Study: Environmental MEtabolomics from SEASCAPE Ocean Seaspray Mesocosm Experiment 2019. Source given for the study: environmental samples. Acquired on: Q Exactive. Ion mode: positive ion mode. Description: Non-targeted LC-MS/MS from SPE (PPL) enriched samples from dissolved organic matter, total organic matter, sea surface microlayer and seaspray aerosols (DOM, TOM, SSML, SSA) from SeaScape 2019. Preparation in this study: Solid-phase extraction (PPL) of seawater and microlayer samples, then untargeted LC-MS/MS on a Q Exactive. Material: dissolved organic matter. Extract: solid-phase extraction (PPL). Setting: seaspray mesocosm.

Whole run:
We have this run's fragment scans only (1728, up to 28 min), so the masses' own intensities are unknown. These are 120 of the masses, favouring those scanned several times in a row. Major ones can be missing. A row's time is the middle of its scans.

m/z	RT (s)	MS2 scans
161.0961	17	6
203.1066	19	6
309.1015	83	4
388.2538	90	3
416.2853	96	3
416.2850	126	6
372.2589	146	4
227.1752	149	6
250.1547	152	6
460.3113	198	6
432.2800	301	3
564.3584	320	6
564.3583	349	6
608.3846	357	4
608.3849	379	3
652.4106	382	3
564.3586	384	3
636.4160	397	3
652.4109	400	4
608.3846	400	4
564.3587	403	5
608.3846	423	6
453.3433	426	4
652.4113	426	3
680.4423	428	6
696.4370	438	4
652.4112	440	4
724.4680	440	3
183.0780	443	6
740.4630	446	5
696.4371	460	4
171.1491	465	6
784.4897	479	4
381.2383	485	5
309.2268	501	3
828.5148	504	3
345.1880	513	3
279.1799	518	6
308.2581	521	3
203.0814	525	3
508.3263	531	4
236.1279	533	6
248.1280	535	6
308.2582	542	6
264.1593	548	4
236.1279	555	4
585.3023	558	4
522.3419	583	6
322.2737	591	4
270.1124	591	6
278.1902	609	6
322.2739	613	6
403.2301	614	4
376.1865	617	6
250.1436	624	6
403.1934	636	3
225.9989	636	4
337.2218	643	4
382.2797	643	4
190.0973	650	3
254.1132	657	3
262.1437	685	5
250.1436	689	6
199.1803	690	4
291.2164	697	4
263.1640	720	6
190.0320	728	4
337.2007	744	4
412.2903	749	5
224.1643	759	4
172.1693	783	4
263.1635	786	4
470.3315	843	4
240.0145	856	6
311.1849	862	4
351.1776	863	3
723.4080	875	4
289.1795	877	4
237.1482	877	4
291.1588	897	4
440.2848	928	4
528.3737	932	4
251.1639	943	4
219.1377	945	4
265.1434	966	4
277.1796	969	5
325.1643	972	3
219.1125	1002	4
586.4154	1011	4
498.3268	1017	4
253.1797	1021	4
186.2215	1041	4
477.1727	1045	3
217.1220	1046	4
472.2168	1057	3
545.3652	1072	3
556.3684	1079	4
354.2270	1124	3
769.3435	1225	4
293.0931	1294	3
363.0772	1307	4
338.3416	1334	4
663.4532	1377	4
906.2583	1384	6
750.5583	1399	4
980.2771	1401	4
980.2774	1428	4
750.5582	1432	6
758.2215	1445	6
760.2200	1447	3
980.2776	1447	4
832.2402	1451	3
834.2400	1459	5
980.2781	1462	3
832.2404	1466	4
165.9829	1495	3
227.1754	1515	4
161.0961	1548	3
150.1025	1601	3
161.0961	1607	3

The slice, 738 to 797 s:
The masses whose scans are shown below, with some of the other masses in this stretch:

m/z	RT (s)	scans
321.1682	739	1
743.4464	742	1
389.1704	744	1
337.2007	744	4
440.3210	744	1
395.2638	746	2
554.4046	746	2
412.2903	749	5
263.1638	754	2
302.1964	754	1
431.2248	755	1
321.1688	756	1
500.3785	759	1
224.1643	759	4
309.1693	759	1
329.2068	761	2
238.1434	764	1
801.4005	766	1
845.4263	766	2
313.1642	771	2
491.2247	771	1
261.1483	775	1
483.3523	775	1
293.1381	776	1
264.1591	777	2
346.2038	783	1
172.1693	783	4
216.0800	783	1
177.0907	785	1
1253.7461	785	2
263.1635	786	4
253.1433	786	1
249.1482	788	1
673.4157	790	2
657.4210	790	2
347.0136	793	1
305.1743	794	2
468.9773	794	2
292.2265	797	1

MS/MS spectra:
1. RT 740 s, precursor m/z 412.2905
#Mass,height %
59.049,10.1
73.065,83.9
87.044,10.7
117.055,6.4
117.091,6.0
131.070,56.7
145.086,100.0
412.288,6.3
Best ion formula, uncertain: C19H42NO8+.
Peak formulas, by exact mass: m/z 412.288 C19H42NO8+ (precursor); m/z 145.086 C7H13O3+; m/z 131.070 C6H11O3+; m/z 117.091 C6H13O2+; m/z 117.055 C5H9O3+; m/z 87.044 C4H7O2+; m/z 73.065 C4H9O+; m/z 59.049 C3H7O+

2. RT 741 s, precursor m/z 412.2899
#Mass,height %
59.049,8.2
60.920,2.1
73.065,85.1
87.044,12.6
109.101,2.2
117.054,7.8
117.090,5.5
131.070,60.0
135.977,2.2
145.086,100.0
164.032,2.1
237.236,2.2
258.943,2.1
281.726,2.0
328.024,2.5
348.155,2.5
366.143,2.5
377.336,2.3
Best ion formula, uncertain: C19H42NO8+.
Peak formulas, by exact mass: m/z 145.086 C7H13O3+; m/z 131.070 C6H11O3+; m/z 117.090 C6H13O2+; m/z 117.054 C5H9O3+; m/z 87.044 C4H7O2+; m/z 73.065 C4H9O+; m/z 59.049 C3H7O+

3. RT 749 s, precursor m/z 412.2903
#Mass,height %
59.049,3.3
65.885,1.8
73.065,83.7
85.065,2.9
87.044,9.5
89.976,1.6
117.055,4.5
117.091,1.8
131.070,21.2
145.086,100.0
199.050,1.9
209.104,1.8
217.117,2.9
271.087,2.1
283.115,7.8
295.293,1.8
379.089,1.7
Best ion formula, uncertain: C19H42NO8+.
Peak formulas, by exact mass: m/z 145.086 C7H13O3+; m/z 131.070 C6H11O3+; m/z 117.055 C5H9O3+; m/z 87.044 C4H7O2+; m/z 73.065 C4H9O+

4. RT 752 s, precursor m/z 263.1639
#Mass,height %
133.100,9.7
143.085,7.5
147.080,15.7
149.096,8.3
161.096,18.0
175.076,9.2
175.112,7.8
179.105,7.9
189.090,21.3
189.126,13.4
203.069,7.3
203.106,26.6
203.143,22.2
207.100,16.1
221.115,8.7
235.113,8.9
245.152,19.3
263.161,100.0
Ion C16H23O3+, likely [M+H]+ of C16H22O3; structure open.
Peak formulas, by exact mass: m/z 263.161 C16H23O3+ (precursor); m/z 203.143 C14H19O+ (loss of C2H4O2); m/z 203.106 C13H15O2+ (loss of C3H8O); m/z 189.126 C13H17O+ (loss of C3H6O2); m/z 189.090 C12H13O2+ (loss of C4H10O); m/z 175.112 C12H15O+ (loss of C4H8O2); m/z 175.076 C11H11O2+ (loss of C5H12O); m/z 161.096 C11H13O+ (loss of C5H10O2); m/z 149.096 C10H13O+ (loss of C6H10O2); m/z 147.080 C10H11O+ (loss of C6H12O2); m/z 143.085 C11H11+ (loss of C5H12O3); m/z 133.100 C10H13+ (loss of C6H10O3)

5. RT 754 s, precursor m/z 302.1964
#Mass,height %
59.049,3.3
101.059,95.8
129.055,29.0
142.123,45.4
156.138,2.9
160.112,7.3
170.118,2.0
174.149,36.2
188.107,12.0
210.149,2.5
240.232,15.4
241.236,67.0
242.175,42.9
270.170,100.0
Ion C15H28NO5+, likely [M+H]+ of C15H27NO5; structure open.
Peak formulas, by exact mass: m/z 270.170 C14H24NO4+ (loss of CH4O); m/z 242.175 C13H24NO3+ (loss of C2H4O2); m/z 188.107 C12H14NO+; m/z 174.149 C9H20NO2+ (loss of C6H8O3); m/z 160.112 C11H14N+; m/z 142.123 C8H16NO+ (loss of C7H12O4); m/z 129.055 C6H9O3+ (loss of C9H19NO2); m/z 101.059 C5H9O2+

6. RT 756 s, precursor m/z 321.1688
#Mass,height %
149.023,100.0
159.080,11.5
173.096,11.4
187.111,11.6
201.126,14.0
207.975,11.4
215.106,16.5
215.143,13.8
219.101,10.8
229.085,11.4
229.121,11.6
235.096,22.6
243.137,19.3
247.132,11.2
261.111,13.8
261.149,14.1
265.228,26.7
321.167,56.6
Ion C18H25O5+, likely [M+H]+ of C18H24O5; structure open.
Peak formulas, by exact mass: m/z 321.167 C18H25O5+ (precursor); m/z 261.149 C16H21O3+ (loss of C2H4O2); m/z 261.111 C15H17O4+ (loss of C3H8O); m/z 247.132 C15H19O3+ (loss of C3H6O2); m/z 243.137 C16H19O2+ (loss of C2H6O3); m/z 235.096 C13H15O4+ (loss of C5H10O); m/z 219.101 C13H15O3+ (loss of C5H10O2); m/z 215.143 C15H19O+ (loss of C3H6O4); m/z 215.106 C14H15O2+ (loss of C4H10O3); m/z 201.126 C14H17O+ (loss of C4H8O4); m/z 187.111 C13H15O+ (loss of C5H10O4); m/z 173.096 C12H13O+ (loss of C6H12O4); m/z 159.080 C11H11O+ (loss of C7H14O4); m/z 149.023 C8H5O3+ (loss of C10H20O2)

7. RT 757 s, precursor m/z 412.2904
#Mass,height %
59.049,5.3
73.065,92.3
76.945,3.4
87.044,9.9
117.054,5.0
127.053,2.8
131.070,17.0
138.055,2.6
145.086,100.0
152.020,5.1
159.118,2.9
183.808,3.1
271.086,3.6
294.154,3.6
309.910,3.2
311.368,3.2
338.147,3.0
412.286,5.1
Best ion formula, uncertain: C19H42NO8+.
Peak formulas, by exact mass: m/z 412.286 C19H42NO8+ (precursor); m/z 152.020 C3H6NO6+; m/z 145.086 C7H13O3+; m/z 131.070 C6H11O3+; m/z 117.054 C5H9O3+; m/z 87.044 C4H7O2+; m/z 73.065 C4H9O+; m/z 59.049 C3H7O+

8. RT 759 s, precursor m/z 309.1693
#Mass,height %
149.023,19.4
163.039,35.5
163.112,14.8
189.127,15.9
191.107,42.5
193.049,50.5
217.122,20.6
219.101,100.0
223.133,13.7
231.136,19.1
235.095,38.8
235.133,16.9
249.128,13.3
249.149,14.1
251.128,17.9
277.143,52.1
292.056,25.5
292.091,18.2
Ion C17H25O5+, likely [M+H]+ of C17H24O5; structure open.
Peak formulas, by exact mass: m/z 277.143 C16H21O4+ (loss of CH4O); m/z 251.128 C14H19O4+ (loss of C3H6O); m/z 249.149 C15H21O3+ (loss of C2H4O2); m/z 235.133 C14H19O3+ (loss of C3H6O2); m/z 235.095 C13H15O4+ (loss of C4H10O); m/z 223.133 C13H19O3+ (loss of C4H6O2); m/z 219.101 C13H15O3+ (loss of C4H10O2); m/z 217.122 C14H17O2+ (loss of C3H8O3); m/z 193.049 C10H9O4+ (loss of C7H16O); m/z 191.107 C12H15O2+ (loss of C5H10O3); m/z 189.127 C13H17O+ (loss of C4H8O4); m/z 163.112 C11H15O+ (loss of C6H10O4); m/z 163.039 C9H7O3+ (loss of C8H18O2); m/z 149.023 C8H5O3+ (loss of C9H20O2)

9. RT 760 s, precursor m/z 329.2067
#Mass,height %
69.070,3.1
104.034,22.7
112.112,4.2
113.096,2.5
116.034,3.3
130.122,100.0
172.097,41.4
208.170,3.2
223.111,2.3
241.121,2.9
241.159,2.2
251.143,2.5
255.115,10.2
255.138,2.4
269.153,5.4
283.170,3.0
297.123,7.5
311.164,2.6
Best ion formula, uncertain: C16H29N2O5+.
Peak formulas, by exact mass: m/z 172.097 C8H14NO3+ (loss of C8H15NO2); m/z 130.122 C7H16NO+ (loss of C9H13NO4); m/z 112.112 C7H14N+; m/z 104.034 C3H6NO3+

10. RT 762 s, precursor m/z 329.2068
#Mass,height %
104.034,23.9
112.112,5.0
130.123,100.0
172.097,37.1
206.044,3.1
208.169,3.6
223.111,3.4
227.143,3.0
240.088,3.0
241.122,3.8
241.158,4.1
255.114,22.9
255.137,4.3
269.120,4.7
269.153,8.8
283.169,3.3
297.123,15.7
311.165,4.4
Best ion formula, uncertain: C16H29N2O5+.
Peak formulas, by exact mass: m/z 172.097 C8H14NO3+ (loss of C8H15NO2); m/z 130.123 C7H16NO+ (loss of C9H13NO4); m/z 112.112 C7H14N+; m/z 104.034 C3H6NO3+

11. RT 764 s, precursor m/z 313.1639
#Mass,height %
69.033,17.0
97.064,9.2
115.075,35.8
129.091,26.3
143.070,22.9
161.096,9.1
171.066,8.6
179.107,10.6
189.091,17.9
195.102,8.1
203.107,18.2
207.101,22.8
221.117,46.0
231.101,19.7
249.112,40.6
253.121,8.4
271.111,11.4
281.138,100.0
Ion C16H25O6+, likely [M+H]+ of C16H24O6; structure open.
Candidates for C16H24O6 [M+H]+, with the chance of each: 0.18 COC(=O)CCC1(CCC(=O)OC)C(=O)CC(C)(C)CC1=O; 0.04 COC(=O)CC(C)C1CC(=O)C(C(C)CC(=O)OC)CC1=O; 0.78 not listed
Peak formulas, by exact mass: m/z 281.138 C15H21O5+ (loss of CH4O); m/z 249.112 C14H17O4+; m/z 231.101 C14H15O3+; m/z 221.117 C13H17O3+ (loss of C3H8O3); m/z 207.101 C12H15O3+ (loss of C4H10O3); m/z 203.107 C13H15O2+; m/z 179.107 C11H15O2+ (loss of C5H10O4); m/z 171.066 C8H11O4+ (loss of C8H14O2); m/z 161.096 C11H13O+ (loss of C5H12O5); m/z 143.070 C7H11O3+ (loss of C9H14O3); m/z 129.091 C7H13O2+ (loss of C9H12O4); m/z 115.075 C6H11O2+ (loss of C10H14O4); m/z 97.064 C6H9O+; m/z 69.033 C4H5O+

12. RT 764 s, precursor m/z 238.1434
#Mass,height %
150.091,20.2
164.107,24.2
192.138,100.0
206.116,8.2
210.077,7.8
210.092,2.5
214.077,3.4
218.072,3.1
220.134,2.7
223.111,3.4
Ion C13H20NO3+, likely [M+H]+ of C13H19NO3; structure open.
Peak formulas, by exact mass: m/z 206.116 C12H16NO2+ (loss of CH4O); m/z 192.138 C12H18NO+ (loss of CH2O2); m/z 164.107 C10H14NO+ (loss of C3H6O2); m/z 150.091 C9H12NO+ (loss of C4H8O2)

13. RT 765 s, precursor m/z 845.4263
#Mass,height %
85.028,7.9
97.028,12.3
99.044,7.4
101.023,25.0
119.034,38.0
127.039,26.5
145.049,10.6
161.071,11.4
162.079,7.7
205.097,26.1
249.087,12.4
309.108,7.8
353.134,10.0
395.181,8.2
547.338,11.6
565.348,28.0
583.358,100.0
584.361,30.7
Small ions: 145.049 C6H9O4+, 127.039 C6H7O3+, 119.034 C4H7O4+, 101.023 C4H5O3+, 99.044 C5H7O2+, 97.028 C5H5O2+, 85.028 C4H5O2+.

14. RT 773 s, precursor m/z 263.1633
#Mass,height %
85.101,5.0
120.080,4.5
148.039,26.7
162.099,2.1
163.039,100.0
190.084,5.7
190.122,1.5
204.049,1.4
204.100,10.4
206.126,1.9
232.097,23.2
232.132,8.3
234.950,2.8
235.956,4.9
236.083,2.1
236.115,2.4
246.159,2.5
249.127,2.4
Best ion formula, uncertain: C16H23O3+. A better scan would help confirm this.
Peak formulas, by exact mass: m/z 163.039 C9H7O3+ (loss of C7H16); m/z 85.101 C6H13+ (loss of C10H10O3)

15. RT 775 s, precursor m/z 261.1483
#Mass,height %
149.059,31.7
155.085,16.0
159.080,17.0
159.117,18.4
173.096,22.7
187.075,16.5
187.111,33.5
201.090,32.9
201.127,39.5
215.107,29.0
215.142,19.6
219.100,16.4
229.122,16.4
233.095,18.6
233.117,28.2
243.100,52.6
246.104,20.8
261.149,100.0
The ion is C16H21O3+.
Peak formulas, by exact mass: m/z 261.149 C16H21O3+ (precursor); m/z 233.117 C14H17O3+ (loss of C2H4); m/z 229.122 C15H17O2+ (loss of CH4O); m/z 219.100 C13H15O3+ (loss of C3H6); m/z 215.142 C15H19O+ (loss of CH2O2); m/z 215.107 C14H15O2+ (loss of C2H6O); m/z 201.127 C14H17O+ (loss of C2H4O2); m/z 201.090 C13H13O2+ (loss of C3H8O); m/z 187.111 C13H15O+ (loss of C3H6O2); m/z 187.075 C12H11O2+ (loss of C4H10O); m/z 173.096 C12H13O+ (loss of C4H8O2); m/z 159.117 C12H15+ (loss of C4H6O3); m/z 159.080 C11H11O+ (loss of C5H10O2); m/z 155.085 C12H11+ (loss of C4H10O3); m/z 149.059 C9H9O2+ (loss of C7H12O)

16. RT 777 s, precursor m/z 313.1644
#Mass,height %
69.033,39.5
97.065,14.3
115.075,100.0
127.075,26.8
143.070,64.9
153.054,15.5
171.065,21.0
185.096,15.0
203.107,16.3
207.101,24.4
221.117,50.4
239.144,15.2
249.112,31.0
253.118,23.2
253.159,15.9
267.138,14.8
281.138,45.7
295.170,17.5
Ion C16H25O6+, likely [M+H]+ of C16H24O6; structure open.
Candidates for C16H24O6 [M+H]+, with the chance of each: 0.18 COC(=O)CCC1(CCC(=O)OC)C(=O)CC(C)(C)CC1=O; 0.04 COC(=O)CC(C)C1CC(=O)C(C(C)CC(=O)OC)CC1=O; 0.78 not listed
Peak formulas, by exact mass: m/z 281.138 C15H21O5+ (loss of CH4O); m/z 249.112 C14H17O4+; m/z 221.117 C13H17O3+ (loss of C3H8O3); m/z 207.101 C12H15O3+ (loss of C4H10O3); m/z 203.107 C13H15O2+; m/z 185.096 C13H13O+; m/z 171.065 C8H11O4+ (loss of C8H14O2); m/z 153.054 C8H9O3+ (loss of C8H16O3); m/z 143.070 C7H11O3+ (loss of C9H14O3); m/z 127.075 C7H11O2+ (loss of C9H14O4); m/z 115.075 C6H11O2+ (loss of C10H14O4); m/z 97.065 C6H9O+; m/z 69.033 C4H5O+

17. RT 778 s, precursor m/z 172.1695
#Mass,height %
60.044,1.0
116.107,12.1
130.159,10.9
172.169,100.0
Likely N,N-Dibutylacetamide, CCCCN(CCCC)C(C)=O (C10H21NO, [M+H]+).
Candidates for C10H21NO [M+H]+, with the chance of each: 0.71 N,N-Dibutylacetamide, CCCCN(CCCC)C(C)=O; 0.29 not listed
Peak formulas, by exact mass: m/z 172.169 C10H22NO+ (precursor); m/z 130.159 C8H20N+ (loss of C2H2O); m/z 116.107 C6H14NO+ (piece *N(CCCC)C(C)=O); m/z 60.044 C2H6NO+ (loss of C8H16)

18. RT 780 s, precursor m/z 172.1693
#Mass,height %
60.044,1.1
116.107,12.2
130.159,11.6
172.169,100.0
Likely N,N-Dibutylacetamide, CCCCN(CCCC)C(C)=O (C10H21NO, [M+H]+).
Candidates for C10H21NO [M+H]+, with the chance of each: 0.71 N,N-Dibutylacetamide, CCCCN(CCCC)C(C)=O; 0.29 not listed
Peak formulas, by exact mass: m/z 172.169 C10H22NO+ (precursor); m/z 130.159 C8H20N+ (loss of C2H2O); m/z 116.107 C6H14NO+ (piece *N(CCCC)C(C)=O); m/z 60.044 C2H6NO+ (loss of C8H16)

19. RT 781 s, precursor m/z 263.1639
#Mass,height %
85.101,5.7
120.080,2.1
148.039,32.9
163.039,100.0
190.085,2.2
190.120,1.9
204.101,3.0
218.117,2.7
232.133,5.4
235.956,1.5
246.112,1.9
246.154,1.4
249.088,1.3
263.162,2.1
The ion is C16H23O3+. A better scan would help confirm this.
Peak formulas, by exact mass: m/z 263.162 C16H23O3+ (precursor); m/z 163.039 C9H7O3+ (loss of C7H16); m/z 85.101 C6H13+ (loss of C10H10O3)

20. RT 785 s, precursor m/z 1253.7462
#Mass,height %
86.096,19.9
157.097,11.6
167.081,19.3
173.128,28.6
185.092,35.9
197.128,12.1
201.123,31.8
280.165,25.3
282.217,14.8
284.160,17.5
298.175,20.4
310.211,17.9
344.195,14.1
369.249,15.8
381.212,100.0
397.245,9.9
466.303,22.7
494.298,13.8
Small ions: 173.128 C8H17N2O2+, 167.081 C8H11N2O2+, 157.097 C7H13N2O2+, 86.096 C5H12N+. Often a marker: 86.096 (leucine or isoleucine immonium); isomers are possible.

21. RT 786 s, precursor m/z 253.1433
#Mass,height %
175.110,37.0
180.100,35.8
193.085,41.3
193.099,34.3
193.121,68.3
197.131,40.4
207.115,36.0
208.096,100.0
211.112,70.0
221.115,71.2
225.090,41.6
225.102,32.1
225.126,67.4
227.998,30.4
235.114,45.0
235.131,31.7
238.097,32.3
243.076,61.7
Best ion formula, uncertain: C14H21O4+. This spectrum alone may not be enough to confirm it.

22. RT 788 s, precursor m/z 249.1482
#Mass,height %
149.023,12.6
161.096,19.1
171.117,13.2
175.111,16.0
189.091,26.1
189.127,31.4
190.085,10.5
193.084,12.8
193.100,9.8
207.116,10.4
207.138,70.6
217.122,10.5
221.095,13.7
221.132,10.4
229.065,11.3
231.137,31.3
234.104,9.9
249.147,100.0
Ion C15H21O3+, likely [M+H]+ of C15H20O3; structure open.
Peak formulas, by exact mass: m/z 249.147 C15H21O3+ (precursor); m/z 231.137 C15H19O2+ (loss of H2O); m/z 217.122 C14H17O2+ (loss of CH4O); m/z 207.138 C13H19O2+ (loss of C2H2O); m/z 189.127 C13H17O+ (loss of C2H4O2); m/z 189.091 C12H13O2+ (loss of C3H8O); m/z 175.111 C12H15O+ (loss of C3H6O2); m/z 171.117 C13H15+ (loss of C2H6O3); m/z 161.096 C11H13O+ (loss of C4H8O2); m/z 149.023 C8H5O3+ (loss of C7H16)

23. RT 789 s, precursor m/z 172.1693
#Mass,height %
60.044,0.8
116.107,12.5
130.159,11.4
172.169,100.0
Likely N,N-Dibutylacetamide, CCCCN(CCCC)C(C)=O (C10H21NO, [M+H]+).
Candidates for C10H21NO [M+H]+, with the chance of each: 0.71 N,N-Dibutylacetamide, CCCCN(CCCC)C(C)=O; 0.29 not listed
Peak formulas, by exact mass: m/z 172.169 C10H22NO+ (precursor); m/z 130.159 C8H20N+ (loss of C2H2O); m/z 116.107 C6H14NO+ (piece *N(CCCC)C(C)=O); m/z 60.044 C2H6NO+ (loss of C8H16)

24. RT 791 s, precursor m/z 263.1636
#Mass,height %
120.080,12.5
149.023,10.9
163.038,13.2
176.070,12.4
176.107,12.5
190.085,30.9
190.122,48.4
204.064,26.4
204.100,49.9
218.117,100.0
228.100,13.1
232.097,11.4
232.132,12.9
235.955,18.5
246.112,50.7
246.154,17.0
Small ions: 149.023 C8H5O3+.

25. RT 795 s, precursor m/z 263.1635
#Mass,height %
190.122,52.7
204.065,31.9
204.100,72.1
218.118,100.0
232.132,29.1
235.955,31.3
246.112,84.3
The ion is C16H23O3+. A better scan would help confirm this.

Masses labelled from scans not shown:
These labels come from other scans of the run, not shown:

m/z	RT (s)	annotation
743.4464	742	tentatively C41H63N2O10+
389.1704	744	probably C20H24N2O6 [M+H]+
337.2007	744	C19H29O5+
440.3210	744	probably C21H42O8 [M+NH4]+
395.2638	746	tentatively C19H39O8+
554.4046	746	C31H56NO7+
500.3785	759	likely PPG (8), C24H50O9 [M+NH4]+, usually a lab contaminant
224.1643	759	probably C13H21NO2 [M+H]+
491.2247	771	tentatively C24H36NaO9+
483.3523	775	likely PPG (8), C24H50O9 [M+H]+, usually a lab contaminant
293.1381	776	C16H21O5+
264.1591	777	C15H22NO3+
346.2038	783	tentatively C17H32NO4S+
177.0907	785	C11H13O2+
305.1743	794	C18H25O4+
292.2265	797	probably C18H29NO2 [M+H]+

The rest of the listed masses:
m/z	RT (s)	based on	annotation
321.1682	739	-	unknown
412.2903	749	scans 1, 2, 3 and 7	tentatively C19H42NO8+
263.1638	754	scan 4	probably C16H22O3 [M+H]+
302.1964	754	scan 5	probably C15H27NO5 [M+H]+
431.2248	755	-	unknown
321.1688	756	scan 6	probably C18H24O5 [M+H]+
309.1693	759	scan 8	probably C17H24O5 [M+H]+
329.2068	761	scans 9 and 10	tentatively C16H29N2O5+
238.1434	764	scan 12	probably C13H19NO3 [M+H]+
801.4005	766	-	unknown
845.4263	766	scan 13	unknown
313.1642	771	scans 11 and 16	probably C16H24O6 [M+H]+
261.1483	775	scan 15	C16H21O3+
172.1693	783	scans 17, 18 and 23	likely N,N-Dibutylacetamide, C10H21NO [M+H]+, usually a lab contaminant
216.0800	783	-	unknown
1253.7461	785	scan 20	unknown
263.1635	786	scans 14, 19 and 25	tentatively C16H23O3+
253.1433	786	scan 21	tentatively C14H21O4+
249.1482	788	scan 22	probably C15H20O3 [M+H]+
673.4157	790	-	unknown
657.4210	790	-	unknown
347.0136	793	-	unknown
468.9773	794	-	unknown